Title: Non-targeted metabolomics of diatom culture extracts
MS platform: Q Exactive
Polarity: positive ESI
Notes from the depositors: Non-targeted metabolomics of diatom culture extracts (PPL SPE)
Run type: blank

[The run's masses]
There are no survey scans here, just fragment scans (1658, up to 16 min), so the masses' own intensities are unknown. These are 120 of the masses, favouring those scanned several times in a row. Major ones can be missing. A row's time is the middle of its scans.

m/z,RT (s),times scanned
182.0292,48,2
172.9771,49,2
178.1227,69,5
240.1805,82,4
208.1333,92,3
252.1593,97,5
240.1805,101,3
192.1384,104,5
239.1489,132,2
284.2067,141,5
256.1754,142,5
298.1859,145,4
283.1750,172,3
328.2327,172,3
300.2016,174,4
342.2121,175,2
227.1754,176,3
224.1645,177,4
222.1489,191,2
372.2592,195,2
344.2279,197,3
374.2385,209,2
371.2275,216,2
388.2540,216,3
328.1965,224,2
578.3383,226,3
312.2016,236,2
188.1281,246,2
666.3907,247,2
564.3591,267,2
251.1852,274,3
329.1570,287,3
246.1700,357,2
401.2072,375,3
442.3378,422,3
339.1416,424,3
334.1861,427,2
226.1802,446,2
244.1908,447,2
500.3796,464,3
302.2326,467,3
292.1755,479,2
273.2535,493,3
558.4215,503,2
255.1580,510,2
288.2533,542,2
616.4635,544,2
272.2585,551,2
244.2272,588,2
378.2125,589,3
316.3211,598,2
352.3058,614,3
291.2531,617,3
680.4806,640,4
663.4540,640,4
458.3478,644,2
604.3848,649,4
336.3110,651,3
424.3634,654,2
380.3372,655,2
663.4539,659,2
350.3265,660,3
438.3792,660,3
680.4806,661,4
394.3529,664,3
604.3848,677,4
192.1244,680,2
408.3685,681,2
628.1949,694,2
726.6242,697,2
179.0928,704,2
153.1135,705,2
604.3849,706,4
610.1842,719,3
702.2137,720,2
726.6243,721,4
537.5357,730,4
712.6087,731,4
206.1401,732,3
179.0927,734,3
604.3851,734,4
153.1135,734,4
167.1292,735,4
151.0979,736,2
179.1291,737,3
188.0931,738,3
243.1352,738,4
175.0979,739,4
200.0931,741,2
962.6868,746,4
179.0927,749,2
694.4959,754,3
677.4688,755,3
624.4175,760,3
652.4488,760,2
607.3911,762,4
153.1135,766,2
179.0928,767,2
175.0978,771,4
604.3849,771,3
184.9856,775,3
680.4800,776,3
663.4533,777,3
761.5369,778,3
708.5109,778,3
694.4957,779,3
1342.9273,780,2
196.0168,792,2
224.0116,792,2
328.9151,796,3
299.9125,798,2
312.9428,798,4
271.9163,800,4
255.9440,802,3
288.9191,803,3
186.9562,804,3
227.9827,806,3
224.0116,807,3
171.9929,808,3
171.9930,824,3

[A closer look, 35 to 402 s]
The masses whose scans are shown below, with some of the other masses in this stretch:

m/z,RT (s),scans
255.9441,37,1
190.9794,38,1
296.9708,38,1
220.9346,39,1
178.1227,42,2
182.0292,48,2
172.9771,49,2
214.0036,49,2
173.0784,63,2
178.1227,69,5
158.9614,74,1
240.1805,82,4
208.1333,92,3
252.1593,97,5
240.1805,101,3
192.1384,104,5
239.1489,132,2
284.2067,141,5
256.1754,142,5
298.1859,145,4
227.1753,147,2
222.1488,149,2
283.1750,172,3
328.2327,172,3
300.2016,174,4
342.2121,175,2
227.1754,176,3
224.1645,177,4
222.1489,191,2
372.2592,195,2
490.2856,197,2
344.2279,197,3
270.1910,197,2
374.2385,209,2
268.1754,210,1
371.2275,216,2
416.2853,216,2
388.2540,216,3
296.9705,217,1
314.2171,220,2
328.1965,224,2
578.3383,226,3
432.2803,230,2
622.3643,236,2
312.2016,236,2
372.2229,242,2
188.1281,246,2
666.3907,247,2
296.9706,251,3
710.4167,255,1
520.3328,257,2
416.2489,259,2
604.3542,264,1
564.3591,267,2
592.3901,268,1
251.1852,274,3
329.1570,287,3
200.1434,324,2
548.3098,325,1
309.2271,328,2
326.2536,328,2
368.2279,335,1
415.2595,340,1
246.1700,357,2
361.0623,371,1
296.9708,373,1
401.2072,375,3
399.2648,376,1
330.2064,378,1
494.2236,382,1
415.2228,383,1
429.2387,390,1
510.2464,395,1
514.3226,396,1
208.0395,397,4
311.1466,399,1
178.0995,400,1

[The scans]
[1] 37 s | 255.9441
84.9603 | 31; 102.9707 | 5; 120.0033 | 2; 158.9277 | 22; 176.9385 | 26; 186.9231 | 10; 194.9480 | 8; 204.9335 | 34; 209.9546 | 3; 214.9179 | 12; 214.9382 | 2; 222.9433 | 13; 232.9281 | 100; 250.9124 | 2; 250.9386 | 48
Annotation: Reads as inorganic or metal-containing ion.

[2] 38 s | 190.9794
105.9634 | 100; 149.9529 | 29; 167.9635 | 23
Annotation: Reads as inorganic or metal-containing ion.

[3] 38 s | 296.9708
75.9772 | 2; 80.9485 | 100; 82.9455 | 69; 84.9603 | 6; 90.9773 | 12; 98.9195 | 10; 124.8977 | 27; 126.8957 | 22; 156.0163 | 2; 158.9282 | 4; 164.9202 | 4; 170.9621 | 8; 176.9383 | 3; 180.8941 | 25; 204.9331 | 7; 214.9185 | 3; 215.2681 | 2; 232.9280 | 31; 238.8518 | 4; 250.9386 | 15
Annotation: Reads as inorganic or metal-containing ion.

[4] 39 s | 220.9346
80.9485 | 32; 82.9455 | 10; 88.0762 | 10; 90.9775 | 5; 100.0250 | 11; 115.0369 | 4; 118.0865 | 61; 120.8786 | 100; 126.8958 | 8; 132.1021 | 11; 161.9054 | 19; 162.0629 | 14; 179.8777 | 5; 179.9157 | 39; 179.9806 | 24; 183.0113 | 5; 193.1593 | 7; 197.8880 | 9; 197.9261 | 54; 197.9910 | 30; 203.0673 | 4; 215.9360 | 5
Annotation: Not annotated.

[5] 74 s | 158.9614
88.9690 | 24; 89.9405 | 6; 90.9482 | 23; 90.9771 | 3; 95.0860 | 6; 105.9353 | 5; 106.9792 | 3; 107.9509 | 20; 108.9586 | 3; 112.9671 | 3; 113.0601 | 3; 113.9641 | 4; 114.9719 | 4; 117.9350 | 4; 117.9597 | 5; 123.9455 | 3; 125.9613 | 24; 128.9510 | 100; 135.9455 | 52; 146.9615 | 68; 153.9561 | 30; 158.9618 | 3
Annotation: Reads as salt cluster ion.

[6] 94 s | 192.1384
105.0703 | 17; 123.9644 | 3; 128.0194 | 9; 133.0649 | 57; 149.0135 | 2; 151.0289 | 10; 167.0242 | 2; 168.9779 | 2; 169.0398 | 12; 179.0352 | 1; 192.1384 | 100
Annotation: Tentative composition C12H18NO+. A better scan would help confirm this.
Peak assignments: m/z 192.1384 C12H18NO+ precursor | m/z 133.0649 C9H9O+ loss of C3H9N | m/z 105.0703 C8H9+ loss of C4H9NO

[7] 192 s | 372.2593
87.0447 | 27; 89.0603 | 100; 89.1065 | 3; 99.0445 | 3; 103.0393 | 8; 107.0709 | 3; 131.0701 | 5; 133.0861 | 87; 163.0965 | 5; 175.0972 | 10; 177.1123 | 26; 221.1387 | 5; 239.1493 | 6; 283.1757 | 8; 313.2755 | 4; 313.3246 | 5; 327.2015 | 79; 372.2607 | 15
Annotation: Likely formula C16H34O8 ([M+NH4]+, ion C16H38NO8+). Class: Organooxygen compounds.
Peak assignments: m/z 372.2607 C16H38NO8+ precursor | m/z 327.2015 C14H31O8+ loss of C2H7N | m/z 283.1757 C12H27O7+ loss of C4H11NO | m/z 239.1493 C10H23O6+ | m/z 177.1123 C8H17O4+ | m/z 175.0972 C8H15O4+ | m/z 163.0965 C7H15O4+ | m/z 133.0861 C6H13O3+ | m/z 131.0701 C6H11O3+ | m/z 103.0393 C4H7O3+ | m/z 89.0603 C4H9O2+ | m/z 87.0447 C4H7O2+

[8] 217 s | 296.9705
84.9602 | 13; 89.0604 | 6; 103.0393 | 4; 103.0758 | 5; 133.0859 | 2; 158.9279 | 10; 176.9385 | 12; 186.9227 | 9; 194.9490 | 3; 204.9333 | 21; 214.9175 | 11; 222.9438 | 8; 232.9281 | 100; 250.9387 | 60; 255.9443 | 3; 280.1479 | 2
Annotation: Reads as inorganic or metal-containing ion.

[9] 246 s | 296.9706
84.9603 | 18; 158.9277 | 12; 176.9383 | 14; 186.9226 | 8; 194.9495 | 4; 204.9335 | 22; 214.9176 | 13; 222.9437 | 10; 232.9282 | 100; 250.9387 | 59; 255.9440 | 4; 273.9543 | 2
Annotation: Reads as inorganic or metal-containing ion.

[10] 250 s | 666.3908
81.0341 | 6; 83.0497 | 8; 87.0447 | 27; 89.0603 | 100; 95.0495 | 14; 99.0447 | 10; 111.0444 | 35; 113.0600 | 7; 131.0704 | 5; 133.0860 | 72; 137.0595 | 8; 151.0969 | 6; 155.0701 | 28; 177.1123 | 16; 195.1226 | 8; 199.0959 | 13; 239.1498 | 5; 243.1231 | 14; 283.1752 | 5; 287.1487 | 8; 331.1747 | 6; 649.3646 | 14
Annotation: Fragments with one fitting formula: 151.0969 C6H15O4+, 133.0860 C6H13O3+, 113.0600 C6H9O2+, 111.0444 C6H7O2+, 99.0447 C5H7O2+, 95.0495 C6H7O+, 89.0603 C4H9O2+, 87.0447 C4H7O2+, 83.0497 C5H7O+, 81.0341 C5H5O+.

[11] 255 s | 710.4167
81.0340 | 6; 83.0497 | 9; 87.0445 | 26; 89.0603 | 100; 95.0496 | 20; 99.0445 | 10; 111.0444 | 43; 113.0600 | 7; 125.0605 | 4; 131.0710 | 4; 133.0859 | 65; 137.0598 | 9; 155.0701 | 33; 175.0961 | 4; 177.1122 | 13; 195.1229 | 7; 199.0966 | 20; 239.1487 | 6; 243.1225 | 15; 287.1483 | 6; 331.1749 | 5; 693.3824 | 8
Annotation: Fragments with one fitting formula: 133.0859 C6H13O3+, 113.0600 C6H9O2+, 111.0444 C6H7O2+, 99.0445 C5H7O2+, 95.0496 C6H7O+, 89.0603 C4H9O2+, 87.0445 C4H7O2+, 83.0497 C5H7O+, 81.0340 C5H5O+.

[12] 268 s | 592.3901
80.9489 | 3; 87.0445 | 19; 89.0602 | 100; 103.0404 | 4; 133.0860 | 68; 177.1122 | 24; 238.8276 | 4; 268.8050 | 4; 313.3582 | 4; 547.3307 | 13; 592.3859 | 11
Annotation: Likely formula C26H54O13 ([M+NH4]+, ion C26H58NO13+).
Possible structures for C26H54O13 [M+NH4]+ (probability): 0.43 CCOCCOCCOCCOCCOCCOCCOCCOCCOCCOCCOCCOCCO | 0.05 OCCOCCOCCOCCOCCOCCCCOCCOCCOCCOCCOCCOCCO | 0.52 other
Peak assignments: m/z 592.3859 C26H58NO13+ precursor | m/z 177.1122 C8H17O4+ | m/z 133.0860 C6H13O3+ | m/z 89.0602 C4H9O2+ | m/z 87.0445 C4H7O2+

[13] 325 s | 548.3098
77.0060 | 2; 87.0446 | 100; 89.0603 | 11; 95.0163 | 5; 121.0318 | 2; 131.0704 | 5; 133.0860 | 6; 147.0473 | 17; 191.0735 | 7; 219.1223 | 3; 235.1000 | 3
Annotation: Fragments with one fitting formula: 133.0860 C6H13O3+, 89.0603 C4H9O2+, 87.0446 C4H7O2+.

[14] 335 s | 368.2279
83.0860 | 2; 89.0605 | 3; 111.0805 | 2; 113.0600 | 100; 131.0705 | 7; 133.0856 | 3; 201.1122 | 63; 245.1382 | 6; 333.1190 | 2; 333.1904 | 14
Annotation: Fragments with one fitting formula: 131.0705 C6H11O3+, 113.0600 C6H9O2+.

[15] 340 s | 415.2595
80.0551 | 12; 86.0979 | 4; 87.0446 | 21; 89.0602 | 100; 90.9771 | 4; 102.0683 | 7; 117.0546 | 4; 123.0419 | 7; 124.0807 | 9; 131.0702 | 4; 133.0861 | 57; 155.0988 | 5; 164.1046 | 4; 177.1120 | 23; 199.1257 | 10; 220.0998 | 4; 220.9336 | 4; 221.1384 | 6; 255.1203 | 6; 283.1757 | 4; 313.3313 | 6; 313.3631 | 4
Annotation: Fragments with one fitting formula: 133.0861 C6H13O3+, 89.0602 C4H9O2+, 87.0446 C4H7O2+.

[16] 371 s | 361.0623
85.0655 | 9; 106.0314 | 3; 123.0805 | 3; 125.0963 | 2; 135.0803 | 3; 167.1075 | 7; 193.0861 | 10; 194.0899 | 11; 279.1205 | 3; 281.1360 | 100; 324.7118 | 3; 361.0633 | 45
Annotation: Fragments with one fitting formula: 85.0655 C5H9O+.

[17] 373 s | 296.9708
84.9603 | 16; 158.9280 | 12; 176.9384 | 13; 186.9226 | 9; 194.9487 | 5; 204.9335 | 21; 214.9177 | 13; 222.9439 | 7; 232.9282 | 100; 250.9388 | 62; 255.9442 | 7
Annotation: Reads as inorganic or metal-containing ion.

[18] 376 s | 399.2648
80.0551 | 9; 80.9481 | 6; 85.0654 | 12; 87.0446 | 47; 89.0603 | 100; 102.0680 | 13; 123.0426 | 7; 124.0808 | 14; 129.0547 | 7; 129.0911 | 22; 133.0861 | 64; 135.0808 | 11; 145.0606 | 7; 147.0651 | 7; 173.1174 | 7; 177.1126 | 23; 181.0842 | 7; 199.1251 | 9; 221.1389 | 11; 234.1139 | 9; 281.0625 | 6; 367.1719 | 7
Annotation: Fragments with one fitting formula: 173.1174 C9H17O3+, 135.0808 C9H11O+, 133.0861 C6H13O3+, 129.0911 C7H13O2+, 129.0547 C6H9O3+, 89.0603 C4H9O2+, 87.0446 C4H7O2+, 85.0654 C5H9O+.

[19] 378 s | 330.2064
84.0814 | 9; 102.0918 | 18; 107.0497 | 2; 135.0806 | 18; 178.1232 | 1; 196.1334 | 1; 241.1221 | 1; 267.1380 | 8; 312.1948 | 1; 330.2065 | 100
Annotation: [M+H]+ of C20H27NO3; a weak lead is CN(C)CC(O)COc1ccc(C(C)(C)c2ccc(O)cc2)cc1 or something close to it. Class: Benzene and substituted derivatives.
Possible structures for C20H27NO3 [M+H]+ (probability): 0.35 CN(C)CC(O)COc1ccc(C(C)(C)c2ccc(O)cc2)cc1 | 0.07 CCNCC(O)COc1ccc(C(C)(C)c2ccc(O)cc2)cc1 (in silico) | 0.58 other
Peak assignments: m/z 330.2065 C20H28NO3+ precursor | m/z 267.1380 C18H19O2+ | m/z 135.0806 C9H11O+ | m/z 107.0497 C7H7O+ | m/z 102.0918 C5H12NO+ | m/z 84.0814 C5H10N+

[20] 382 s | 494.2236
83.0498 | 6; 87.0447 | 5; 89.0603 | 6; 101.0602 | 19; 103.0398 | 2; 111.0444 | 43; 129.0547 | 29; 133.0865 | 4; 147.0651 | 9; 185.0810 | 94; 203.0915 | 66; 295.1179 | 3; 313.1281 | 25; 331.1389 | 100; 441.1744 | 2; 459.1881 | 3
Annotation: Ion formula C21H36NO12+; adduct and structure open.
Peak assignments: m/z 203.0915 C9H15O5+ | m/z 185.0810 C9H13O4+ | m/z 147.0651 C6H11O4+ | m/z 129.0547 C6H9O3+ | m/z 111.0444 C6H7O2+ | m/z 101.0602 C5H9O2+ | m/z 89.0603 C4H9O2+ | m/z 87.0447 C4H7O2+ | m/z 83.0498 C5H7O+

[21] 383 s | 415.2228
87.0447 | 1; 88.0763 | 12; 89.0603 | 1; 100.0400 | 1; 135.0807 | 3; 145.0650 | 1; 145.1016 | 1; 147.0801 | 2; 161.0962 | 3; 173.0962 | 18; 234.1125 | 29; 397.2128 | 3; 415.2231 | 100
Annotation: Likely formula C23H30N2O5 ([M+H]+, ion C23H31N2O5+).
Peak assignments: m/z 415.2231 C23H31N2O5+ precursor | m/z 397.2128 C23H29N2O4+ loss of H2O | m/z 234.1125 C13H16NO3+ | m/z 173.0962 C12H13O+ | m/z 161.0962 C11H13O+ | m/z 147.0801 C10H11O+ | m/z 135.0807 C9H11O+ | m/z 100.0400 C4H6NO2+ | m/z 88.0763 C4H10NO+

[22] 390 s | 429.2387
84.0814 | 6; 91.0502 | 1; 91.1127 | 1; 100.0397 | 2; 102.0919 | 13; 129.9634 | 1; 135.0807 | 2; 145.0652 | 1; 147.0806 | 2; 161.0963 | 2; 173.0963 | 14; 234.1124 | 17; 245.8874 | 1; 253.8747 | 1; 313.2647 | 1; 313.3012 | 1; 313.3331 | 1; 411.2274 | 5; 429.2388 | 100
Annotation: Likely formula C24H32N2O5 ([M+H]+, ion C24H33N2O5+).
Peak assignments: m/z 429.2388 C24H33N2O5+ precursor | m/z 313.2647 C21H33N2+ | m/z 234.1124 C13H16NO3+ | m/z 173.0963 C12H13O+ | m/z 161.0963 C11H13O+ | m/z 147.0806 C10H11O+ | m/z 145.0652 C10H9O+ | m/z 135.0807 C9H11O+ | m/z 102.0919 C5H12NO+ | m/z 100.0397 C4H6NO2+ | m/z 84.0814 C5H10N+

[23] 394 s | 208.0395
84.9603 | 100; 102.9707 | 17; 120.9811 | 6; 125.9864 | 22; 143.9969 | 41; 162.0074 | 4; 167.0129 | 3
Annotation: Probably not a sample metabolite as such: calcium adduct ion, CaC7H10N3O2+.

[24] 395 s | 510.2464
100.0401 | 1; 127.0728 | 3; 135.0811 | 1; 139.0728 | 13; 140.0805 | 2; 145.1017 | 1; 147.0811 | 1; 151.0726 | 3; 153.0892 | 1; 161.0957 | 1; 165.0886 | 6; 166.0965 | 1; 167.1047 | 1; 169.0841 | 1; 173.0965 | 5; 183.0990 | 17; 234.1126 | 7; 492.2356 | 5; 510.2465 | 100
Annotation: Tentative composition C25H32N7O5+.
Possible structures for C25H31N7O5 [M+H]+ (probability): 0.19 CC(C)(c1ccc(OCC(O)CNc2nc(N)nc(N)n2)cc1)c1ccc(OCC2CNC(=O)O2)cc1 (in silico) | 0.81 other
Peak assignments: m/z 510.2465 C25H32N7O5+ precursor | m/z 234.1126 C13H16NO3+ | m/z 173.0965 C12H13O+ | m/z 165.0886 C6H9N6+ | m/z 147.0811 C10H11O+ | m/z 135.0811 C9H11O+ | m/z 100.0401 C4H6NO2+

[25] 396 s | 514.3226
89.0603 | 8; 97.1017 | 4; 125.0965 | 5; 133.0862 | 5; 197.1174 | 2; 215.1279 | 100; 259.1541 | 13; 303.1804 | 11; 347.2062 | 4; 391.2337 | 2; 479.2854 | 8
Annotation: Likely formula C23H44O11 ([M+NH4]+, ion C23H48NO11+).
Possible structures for C23H44O11 [M+NH4]+ (probability): 0.15 O=C(O)CCCCCCCC(=O)OCCOCCOCCOCCOCCOCCOCCO (in silico) | 0.07 O=C(CCCCCCCC(=O)OCCOCCOCCOCCO)OCCOCCOCCO (in silico) | 0.78 other
Peak assignments: m/z 479.2854 C23H43O10+ loss of H2O + NH3 | m/z 259.1541 C13H23O5+ | m/z 215.1279 C11H19O4+ | m/z 133.0862 C6H13O3+ | m/z 125.0965 C8H13O+ | m/z 97.1017 C7H13+ | m/z 89.0603 C4H9O2+

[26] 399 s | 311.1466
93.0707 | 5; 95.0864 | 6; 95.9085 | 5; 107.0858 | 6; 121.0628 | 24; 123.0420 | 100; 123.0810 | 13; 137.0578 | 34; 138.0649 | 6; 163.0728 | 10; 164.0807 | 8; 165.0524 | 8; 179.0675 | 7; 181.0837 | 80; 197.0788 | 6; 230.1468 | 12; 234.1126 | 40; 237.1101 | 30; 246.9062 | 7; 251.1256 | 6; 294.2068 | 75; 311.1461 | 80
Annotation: Tentative composition C14H24NaO6+. This spectrum alone may not be enough to confirm it.
Peak assignments: m/z 311.1461 C14H24NaO6+ precursor | m/z 251.1256 C12H20NaO4+ loss of C2H4O2 | m/z 237.1101 C11H18NaO4+ loss of C3H6O2 | m/z 197.0788 C8H14NaO4+ | m/z 181.0837 C8H14NaO3+ | m/z 179.0675 C8H12NaO3+ | m/z 165.0524 C7H10NaO3+ | m/z 163.0728 C8H12NaO2+ | m/z 137.0578 C6H10NaO2+ | m/z 123.0810 C8H11O+ | m/z 123.0420 C5H8NaO2+ | m/z 121.0628 C6H10NaO+ | m/z 107.0858 C8H11+ | m/z 95.0864 C7H11+ | m/z 93.0707 C7H9+

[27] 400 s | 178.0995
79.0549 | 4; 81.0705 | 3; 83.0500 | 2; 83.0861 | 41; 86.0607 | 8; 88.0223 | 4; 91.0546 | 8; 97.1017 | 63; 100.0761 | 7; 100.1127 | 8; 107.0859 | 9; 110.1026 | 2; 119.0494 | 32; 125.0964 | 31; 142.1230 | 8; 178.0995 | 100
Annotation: Tentatively 8-chlorooctanamide, NC(=O)CCCCCCCCl (C8H16ClNO, [M+H]+). Class: Fatty Acyls.
Possible structures for C8H16ClNO [M+H]+ (probability): 0.63 8-chlorooctanamide, NC(=O)CCCCCCCCl | 0.37 other
Peak assignments: m/z 178.0995 C8H17ClNO+ precursor | m/z 142.1230 C8H16NO+ loss of HCl | m/z 100.1127 C6H14N+ loss of C2H3ClO | m/z 100.0761 C5H10NO+ loss of C3H7Cl | m/z 97.1017 C7H13+ loss of CH4ClNO | m/z 86.0607 C4H8NO+ loss of C4H9Cl | m/z 83.0861 C6H11+ loss of C2H6ClNO | m/z 81.0705 C6H9+ | m/z 79.0549 C6H7+

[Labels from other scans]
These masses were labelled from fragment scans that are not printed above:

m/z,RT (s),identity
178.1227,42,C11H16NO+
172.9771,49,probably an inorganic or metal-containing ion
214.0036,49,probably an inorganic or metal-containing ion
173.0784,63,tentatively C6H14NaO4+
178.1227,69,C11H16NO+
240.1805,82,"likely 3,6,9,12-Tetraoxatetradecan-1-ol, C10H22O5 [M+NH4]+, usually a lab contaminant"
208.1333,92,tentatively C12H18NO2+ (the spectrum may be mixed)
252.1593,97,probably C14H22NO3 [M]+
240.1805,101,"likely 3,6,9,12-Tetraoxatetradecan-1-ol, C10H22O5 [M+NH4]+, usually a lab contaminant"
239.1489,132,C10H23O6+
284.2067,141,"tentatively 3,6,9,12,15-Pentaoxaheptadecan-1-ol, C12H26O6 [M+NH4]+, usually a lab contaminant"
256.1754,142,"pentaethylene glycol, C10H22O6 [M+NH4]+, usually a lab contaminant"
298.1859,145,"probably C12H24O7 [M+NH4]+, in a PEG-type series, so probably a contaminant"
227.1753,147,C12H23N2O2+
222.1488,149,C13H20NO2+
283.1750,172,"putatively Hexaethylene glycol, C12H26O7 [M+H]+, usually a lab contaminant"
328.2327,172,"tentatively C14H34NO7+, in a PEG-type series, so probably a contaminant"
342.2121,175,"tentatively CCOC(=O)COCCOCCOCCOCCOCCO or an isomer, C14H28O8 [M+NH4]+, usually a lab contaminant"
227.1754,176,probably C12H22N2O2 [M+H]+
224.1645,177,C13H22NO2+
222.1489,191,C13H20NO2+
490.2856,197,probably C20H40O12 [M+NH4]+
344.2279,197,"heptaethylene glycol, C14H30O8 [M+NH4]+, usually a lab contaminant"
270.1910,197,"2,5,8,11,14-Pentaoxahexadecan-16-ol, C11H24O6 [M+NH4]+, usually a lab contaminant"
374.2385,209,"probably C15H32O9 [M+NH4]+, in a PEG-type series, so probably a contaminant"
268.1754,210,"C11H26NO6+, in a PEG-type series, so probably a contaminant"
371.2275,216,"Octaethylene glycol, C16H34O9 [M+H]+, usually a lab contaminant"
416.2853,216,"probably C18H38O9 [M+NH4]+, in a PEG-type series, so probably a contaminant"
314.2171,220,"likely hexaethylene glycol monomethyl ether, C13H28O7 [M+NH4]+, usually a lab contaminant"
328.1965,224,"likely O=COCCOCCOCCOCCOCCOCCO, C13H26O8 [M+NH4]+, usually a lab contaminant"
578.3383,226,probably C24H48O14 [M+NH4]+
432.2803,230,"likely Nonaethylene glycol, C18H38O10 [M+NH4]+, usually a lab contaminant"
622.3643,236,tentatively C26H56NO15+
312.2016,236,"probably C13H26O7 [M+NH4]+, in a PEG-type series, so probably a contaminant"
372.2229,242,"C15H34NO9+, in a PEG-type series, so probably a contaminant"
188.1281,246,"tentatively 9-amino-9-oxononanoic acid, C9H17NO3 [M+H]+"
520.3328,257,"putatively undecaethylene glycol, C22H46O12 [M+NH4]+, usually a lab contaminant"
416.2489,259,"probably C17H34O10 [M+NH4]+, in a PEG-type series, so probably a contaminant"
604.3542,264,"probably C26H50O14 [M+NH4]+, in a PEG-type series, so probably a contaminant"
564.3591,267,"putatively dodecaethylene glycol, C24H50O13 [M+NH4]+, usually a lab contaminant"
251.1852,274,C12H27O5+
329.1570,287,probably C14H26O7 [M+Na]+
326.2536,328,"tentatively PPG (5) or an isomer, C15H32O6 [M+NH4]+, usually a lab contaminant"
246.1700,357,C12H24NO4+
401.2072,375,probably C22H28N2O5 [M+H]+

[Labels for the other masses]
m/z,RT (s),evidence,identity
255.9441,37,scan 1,probably an inorganic or metal-containing ion
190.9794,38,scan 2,probably an inorganic or metal-containing ion
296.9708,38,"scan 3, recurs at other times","probably an inorganic or metal-containing ion (perhaps background, or a peak's tail)"
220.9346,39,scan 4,unlabelled
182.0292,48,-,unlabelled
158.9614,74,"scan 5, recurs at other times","probably a salt cluster ion (perhaps background, or a peak's tail)"
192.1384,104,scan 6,tentatively C12H18NO+
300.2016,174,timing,"probably [M+NH4]+ of the molecule that gives 283.1750 (putatively Hexaethylene glycol), usually a lab contaminant"
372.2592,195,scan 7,"probably C16H34O8 [M+NH4]+, in a PEG-type series, so probably a contaminant"
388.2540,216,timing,"probably [M+NH4]+ of the molecule that gives 371.2275 (Octaethylene glycol), usually a lab contaminant"
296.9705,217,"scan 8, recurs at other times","probably an inorganic or metal-containing ion (perhaps background, or a peak's tail)"
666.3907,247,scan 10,unlabelled
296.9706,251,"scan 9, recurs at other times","probably an inorganic or metal-containing ion (perhaps background, or a peak's tail)"
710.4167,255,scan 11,unlabelled
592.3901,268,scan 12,"probably C26H54O13 [M+NH4]+, in a PEG-type series, so probably a contaminant"
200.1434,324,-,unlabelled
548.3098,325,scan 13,unlabelled
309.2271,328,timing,"probably [M+H]+ of the molecule that gives 326.2536 (tentatively PPG (5) or an isomer), usually a lab contaminant"
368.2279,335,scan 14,unlabelled
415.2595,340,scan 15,unlabelled
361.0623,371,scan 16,unlabelled
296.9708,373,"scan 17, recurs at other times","probably an inorganic or metal-containing ion (perhaps background, or a peak's tail)"
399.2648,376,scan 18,unlabelled
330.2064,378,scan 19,"tentatively CN(C)CC(O)COc1ccc(C(C)(C)c2ccc(O)cc2)cc1 or an isomer, C20H27NO3 [M+H]+, usually a lab contaminant"
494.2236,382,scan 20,C21H36NO12+
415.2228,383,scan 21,probably C23H30N2O5 [M+H]+
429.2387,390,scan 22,probably C24H32N2O5 [M+H]+
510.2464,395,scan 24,tentatively C25H32N7O5+
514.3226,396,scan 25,probably C23H44O11 [M+NH4]+
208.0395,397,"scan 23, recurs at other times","probably a calcium adduct ion (perhaps background, or a peak's tail)"
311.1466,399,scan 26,tentatively C14H24NaO6+
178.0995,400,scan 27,"tentatively 8-chlorooctanamide, C8H16ClNO [M+H]+"

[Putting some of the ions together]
- At 172 s, 2 masses probably come from one molecule, putatively Hexaethylene glycol (C12H26O7), usually a lab contaminant: 283.1750 [M+H]+ and 300.2016 [M+NH4]+.
- At 216 s, 2 masses probably come from one molecule, Octaethylene glycol (C16H34O9), usually a lab contaminant: 371.2275 [M+H]+ and 388.2540 [M+NH4]+.
- At 328 s, 2 masses probably come from one molecule, tentatively PPG (5) or an isomer (C15H32O6), usually a lab contaminant: 326.2536 [M+NH4]+ and 309.2271 [M+H]+.